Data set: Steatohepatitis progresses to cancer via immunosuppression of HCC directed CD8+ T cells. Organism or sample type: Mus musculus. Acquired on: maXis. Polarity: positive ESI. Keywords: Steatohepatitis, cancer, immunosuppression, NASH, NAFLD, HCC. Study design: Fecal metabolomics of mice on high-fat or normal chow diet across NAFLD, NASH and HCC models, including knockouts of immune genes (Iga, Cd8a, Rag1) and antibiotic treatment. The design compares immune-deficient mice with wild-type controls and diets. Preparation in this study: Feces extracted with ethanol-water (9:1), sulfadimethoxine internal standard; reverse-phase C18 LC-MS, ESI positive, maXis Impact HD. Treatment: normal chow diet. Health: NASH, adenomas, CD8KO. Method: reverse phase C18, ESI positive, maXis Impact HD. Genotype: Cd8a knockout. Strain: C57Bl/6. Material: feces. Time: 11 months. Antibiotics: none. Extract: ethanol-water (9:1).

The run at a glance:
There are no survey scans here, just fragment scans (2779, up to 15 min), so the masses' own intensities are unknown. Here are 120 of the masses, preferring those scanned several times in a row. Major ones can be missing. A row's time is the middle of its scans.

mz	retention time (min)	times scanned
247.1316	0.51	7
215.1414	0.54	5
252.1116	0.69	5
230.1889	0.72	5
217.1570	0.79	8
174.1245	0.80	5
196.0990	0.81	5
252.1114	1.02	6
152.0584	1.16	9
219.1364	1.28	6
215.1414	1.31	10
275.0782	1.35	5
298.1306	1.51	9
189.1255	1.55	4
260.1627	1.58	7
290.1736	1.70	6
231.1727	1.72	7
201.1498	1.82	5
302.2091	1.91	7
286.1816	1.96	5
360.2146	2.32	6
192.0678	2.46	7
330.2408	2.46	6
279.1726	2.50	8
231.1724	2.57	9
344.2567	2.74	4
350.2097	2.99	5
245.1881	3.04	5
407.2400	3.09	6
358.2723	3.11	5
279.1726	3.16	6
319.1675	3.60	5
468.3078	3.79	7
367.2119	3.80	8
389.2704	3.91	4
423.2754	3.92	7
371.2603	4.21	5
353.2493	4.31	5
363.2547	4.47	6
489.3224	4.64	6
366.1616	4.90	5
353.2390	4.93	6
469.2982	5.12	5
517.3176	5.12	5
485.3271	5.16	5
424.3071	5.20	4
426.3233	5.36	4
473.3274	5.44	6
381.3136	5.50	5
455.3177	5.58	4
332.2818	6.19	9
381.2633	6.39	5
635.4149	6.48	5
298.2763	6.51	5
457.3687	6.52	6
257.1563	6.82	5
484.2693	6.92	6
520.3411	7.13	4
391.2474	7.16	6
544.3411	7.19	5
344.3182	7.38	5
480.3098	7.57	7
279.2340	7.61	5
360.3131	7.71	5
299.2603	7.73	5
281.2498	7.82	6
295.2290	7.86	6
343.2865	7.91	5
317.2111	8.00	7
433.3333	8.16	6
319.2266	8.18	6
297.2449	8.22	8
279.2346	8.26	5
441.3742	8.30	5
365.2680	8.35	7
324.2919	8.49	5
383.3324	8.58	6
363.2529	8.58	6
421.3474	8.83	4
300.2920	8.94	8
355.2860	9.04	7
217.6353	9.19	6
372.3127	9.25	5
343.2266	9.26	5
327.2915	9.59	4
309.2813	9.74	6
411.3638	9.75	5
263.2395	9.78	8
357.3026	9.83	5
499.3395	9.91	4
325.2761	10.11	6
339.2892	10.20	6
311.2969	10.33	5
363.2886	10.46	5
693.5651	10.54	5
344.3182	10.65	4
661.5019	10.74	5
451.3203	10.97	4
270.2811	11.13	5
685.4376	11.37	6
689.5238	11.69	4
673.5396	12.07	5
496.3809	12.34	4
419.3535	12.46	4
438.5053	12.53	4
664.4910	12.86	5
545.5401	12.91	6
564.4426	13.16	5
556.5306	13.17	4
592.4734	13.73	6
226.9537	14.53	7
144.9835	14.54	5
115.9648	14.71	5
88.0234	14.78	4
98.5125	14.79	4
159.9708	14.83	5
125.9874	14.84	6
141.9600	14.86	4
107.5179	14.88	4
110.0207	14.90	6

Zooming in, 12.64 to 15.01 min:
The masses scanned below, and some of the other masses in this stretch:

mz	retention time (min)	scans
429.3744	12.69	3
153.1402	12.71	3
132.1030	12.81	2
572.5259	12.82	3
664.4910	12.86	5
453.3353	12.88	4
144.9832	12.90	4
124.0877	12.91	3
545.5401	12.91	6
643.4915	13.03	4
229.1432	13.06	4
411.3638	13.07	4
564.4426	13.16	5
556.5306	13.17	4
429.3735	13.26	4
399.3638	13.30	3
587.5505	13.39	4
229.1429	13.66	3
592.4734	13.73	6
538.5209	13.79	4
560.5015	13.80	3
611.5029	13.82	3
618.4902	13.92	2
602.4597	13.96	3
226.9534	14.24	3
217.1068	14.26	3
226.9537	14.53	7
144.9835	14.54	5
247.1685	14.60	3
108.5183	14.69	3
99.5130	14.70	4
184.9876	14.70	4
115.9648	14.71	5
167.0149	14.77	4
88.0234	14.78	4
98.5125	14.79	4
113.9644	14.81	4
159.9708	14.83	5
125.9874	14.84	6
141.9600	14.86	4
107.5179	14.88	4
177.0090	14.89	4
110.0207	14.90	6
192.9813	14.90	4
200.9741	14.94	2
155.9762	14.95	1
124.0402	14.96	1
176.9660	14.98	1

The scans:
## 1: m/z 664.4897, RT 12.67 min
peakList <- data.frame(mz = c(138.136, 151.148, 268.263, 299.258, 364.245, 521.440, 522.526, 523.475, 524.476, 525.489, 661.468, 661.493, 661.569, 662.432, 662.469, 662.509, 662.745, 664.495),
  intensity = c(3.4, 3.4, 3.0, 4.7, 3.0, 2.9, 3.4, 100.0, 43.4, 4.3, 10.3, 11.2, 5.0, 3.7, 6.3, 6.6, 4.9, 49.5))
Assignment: Lipid: PE 30:0 (C35H70NO8P, [M+H]+). Sum composition; the individual chains are not resolved.
Peak assignments: 299.258 C18H35O3+; 523.475 C33H63O4+; 525.489 C33H65O4+; 664.495 precursor

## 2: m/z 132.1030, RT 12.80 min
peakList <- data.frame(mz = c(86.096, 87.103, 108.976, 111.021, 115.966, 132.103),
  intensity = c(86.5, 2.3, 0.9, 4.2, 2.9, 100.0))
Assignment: Tentatively Leucine, CC(C)CC(N)C(=O)O or a related isomer (C6H13NO2, [M+H]+). Class: Carboxylic acids and derivatives.
Peak assignments: 86.096 C5H12N+ loss of CH2O2; 132.103 precursor

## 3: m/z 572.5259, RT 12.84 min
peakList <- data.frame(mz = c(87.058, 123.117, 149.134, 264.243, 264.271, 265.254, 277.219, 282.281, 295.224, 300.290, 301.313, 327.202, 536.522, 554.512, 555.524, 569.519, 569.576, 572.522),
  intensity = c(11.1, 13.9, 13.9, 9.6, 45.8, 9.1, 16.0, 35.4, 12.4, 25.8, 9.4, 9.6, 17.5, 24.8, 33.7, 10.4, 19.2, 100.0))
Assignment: Formula candidates: C34H70NO5+, score 0.92. If C34H70NO5+: fragment formulas: 301.313 C19H41O2+, 300.290 C18H38NO2+, 282.281 C18H36NO+, 277.219 C18H29O2+, 265.254 C18H33O+, 264.271 C18H34N+, 149.134 C11H17+, 123.117 C9H15+.

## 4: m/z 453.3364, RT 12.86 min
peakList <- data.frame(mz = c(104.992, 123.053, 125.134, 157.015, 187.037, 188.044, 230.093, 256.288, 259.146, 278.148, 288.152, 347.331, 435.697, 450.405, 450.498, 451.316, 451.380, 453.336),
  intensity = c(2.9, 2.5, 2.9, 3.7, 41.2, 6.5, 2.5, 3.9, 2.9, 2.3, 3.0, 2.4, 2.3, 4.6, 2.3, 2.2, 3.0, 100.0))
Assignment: Tentative composition C30H45O3+. A better scan would help confirm this.

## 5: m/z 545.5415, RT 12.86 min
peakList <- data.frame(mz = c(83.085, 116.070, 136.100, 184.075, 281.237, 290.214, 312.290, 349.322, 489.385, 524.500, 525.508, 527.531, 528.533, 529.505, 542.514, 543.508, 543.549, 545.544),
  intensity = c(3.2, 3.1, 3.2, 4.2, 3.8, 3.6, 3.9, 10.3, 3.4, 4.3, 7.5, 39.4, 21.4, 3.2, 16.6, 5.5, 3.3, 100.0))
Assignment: Losses from the precursor: H2O to 527.531. Low-mass fragments fit 116.070 C5H10NO2+, 83.085 C6H11+.

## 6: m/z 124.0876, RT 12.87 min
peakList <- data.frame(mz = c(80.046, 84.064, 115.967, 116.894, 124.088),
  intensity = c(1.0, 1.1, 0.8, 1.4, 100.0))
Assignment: Tentative composition C6H10N3+. A better scan would help confirm this.

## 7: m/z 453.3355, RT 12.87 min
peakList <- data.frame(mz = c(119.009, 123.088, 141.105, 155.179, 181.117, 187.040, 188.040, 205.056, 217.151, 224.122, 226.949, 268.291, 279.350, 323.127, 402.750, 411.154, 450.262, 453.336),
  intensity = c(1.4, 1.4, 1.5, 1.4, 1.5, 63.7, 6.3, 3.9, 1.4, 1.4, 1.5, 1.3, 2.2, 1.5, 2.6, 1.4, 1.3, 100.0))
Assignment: Tentative composition C30H45O3+. A better scan would help confirm this.
Peak assignments: 187.040 C11H7O3+; 453.336 precursor

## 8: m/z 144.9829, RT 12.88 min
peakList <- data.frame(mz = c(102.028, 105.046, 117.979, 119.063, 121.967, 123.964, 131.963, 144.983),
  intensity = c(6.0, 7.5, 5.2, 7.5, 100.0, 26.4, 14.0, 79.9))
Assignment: Likely inorganic or metal-containing ion.

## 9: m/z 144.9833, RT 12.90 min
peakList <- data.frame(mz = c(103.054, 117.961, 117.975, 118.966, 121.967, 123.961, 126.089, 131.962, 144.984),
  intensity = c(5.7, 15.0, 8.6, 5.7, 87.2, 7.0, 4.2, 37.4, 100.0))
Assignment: Likely inorganic or metal-containing ion.

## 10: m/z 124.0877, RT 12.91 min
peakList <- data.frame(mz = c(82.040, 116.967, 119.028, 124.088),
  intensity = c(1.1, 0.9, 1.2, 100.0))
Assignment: Tentative composition C6H10N3+. A better scan would help confirm this.

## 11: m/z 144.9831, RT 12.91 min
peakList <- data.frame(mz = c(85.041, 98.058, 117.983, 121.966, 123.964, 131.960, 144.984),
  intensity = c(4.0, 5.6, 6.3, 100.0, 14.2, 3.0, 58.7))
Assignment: Likely inorganic or metal-containing ion.

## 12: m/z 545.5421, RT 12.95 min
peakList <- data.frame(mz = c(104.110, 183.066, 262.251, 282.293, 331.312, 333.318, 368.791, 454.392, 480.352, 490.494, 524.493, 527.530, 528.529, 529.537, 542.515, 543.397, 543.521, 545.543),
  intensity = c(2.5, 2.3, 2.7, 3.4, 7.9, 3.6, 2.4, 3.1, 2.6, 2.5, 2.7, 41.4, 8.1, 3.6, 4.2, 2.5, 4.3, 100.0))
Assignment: Formula candidates: C36H69N2O+, score 0.71. Top candidate: [M+H]+ of C36H68N2O. If C36H69N2O+: assigned ions: 527.530 C36H67N2+, 333.318 C23H41O+, 331.312 C22H39N2+. Losses from the precursor: H2O to 527.530.

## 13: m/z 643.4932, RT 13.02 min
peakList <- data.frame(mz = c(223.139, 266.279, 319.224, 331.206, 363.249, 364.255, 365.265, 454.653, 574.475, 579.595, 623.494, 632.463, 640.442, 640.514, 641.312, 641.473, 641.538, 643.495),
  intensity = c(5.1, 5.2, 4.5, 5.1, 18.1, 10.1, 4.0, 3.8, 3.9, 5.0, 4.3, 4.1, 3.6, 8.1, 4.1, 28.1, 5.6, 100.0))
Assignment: Tentative composition C38H68NaO6+. A better scan would help confirm this.

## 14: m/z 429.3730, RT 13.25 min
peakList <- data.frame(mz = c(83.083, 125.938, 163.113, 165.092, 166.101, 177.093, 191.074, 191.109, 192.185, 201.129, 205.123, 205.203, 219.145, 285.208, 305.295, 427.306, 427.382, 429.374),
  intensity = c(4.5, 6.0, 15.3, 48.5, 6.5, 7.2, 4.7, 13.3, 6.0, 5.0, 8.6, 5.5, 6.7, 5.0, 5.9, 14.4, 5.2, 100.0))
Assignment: The ion is C29H49O2+.
Peak assignments: 163.113 C11H15O+; 165.092 C10H13O2+; 177.093 C11H13O2+; 191.109 C12H15O2+; 201.129 C14H17O+; 205.123 C13H17O2+; 429.374 precursor

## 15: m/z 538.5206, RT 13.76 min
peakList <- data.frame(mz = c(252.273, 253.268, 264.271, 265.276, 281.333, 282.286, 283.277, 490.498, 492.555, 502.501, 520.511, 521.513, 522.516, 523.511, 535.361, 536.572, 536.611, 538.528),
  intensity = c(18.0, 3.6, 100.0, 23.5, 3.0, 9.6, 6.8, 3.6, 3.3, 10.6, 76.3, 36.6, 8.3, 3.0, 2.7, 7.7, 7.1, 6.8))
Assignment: Lipid Cer 18:1;O2/16:0 (C34H67NO3, [M+H]+), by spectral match.
Peak assignments: 264.271 C18H34N+; 490.498 C33H64NO+ loss of CH4O2; 502.501 C34H64NO+ loss of 2 H2O; 520.511 C34H66NO2+ loss of H2O; 538.528 precursor

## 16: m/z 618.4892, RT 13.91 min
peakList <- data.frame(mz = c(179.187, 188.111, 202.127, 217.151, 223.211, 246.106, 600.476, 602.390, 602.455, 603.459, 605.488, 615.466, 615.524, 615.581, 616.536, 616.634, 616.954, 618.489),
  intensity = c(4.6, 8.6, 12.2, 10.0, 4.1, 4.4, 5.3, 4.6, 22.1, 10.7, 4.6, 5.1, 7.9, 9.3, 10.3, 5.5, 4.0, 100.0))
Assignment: No confident match or formula.

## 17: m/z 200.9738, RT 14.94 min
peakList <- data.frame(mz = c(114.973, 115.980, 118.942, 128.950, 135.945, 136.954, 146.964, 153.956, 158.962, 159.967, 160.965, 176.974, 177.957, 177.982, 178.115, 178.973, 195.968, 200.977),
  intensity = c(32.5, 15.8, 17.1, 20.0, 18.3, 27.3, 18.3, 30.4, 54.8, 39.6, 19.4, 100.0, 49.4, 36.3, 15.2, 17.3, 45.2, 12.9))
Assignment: Likely inorganic or metal-containing ion.

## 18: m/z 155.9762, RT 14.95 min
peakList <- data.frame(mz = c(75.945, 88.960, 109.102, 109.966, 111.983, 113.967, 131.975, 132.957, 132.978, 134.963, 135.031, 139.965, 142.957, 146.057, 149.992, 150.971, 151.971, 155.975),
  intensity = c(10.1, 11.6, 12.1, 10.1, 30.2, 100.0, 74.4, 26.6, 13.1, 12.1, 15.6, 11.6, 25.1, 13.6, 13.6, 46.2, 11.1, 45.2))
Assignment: Likely iron adduct ion: FeC4H6NO2+. A better scan would help confirm this.

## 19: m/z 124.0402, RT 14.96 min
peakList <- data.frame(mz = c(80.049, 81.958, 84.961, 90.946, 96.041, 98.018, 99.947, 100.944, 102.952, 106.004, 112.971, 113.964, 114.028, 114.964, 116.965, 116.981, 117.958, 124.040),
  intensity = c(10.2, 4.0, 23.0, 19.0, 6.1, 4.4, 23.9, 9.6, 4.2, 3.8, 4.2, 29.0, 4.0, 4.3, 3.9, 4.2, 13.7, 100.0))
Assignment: Likely inorganic or metal-containing ion. A better scan would help confirm this.

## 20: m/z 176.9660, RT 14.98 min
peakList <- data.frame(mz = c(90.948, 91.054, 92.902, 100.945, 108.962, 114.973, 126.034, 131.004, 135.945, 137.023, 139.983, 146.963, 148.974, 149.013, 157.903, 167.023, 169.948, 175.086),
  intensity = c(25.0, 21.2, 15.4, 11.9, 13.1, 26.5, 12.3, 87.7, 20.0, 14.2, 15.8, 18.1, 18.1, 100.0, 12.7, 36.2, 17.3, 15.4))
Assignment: Not annotated.

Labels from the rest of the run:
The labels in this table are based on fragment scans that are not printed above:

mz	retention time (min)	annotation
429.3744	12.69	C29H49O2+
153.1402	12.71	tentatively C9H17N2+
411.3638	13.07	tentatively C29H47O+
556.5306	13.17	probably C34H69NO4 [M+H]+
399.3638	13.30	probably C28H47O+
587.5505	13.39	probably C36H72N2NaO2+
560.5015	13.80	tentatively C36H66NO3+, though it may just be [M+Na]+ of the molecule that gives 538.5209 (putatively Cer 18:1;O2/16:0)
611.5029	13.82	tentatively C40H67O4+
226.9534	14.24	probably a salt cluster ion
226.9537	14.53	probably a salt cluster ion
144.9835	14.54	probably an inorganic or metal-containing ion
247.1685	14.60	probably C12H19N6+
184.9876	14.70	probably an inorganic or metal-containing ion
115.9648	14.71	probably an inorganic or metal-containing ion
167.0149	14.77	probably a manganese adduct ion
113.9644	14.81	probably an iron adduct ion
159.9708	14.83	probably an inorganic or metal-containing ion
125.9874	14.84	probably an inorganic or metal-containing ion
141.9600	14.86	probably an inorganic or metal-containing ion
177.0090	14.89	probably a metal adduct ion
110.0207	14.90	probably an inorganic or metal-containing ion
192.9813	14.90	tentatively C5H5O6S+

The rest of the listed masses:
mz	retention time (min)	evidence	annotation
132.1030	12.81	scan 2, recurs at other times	tentatively Leucine or an isomer, C6H13NO2 [M+H]+ (perhaps background, or a peak's tail)
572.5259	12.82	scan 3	unlabelled
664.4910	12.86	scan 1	PE 30:0, C35H70NO8P [M+H]+
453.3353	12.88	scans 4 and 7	tentatively C30H45O3+
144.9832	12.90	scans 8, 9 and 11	probably an inorganic or metal-containing ion
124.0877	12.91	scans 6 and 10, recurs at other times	tentatively C6H10N3+ (perhaps background, or a peak's tail)
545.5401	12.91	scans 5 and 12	unlabelled
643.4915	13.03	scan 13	tentatively C38H68NaO6+
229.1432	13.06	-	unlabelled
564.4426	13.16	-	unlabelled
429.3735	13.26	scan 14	C29H49O2+
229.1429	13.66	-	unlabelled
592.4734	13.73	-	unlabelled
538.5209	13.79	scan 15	putatively Cer 18:1;O2/16:0, C34H67NO3 [M+H]+
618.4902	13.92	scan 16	unlabelled
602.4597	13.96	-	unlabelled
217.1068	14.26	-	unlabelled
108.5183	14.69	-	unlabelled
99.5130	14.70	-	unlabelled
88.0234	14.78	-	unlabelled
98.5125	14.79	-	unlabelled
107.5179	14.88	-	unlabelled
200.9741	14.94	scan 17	probably an inorganic or metal-containing ion
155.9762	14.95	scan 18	probably an iron adduct ion
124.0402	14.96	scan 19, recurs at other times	probably an inorganic or metal-containing ion (perhaps background, or a peak's tail)
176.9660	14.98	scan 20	unlabelled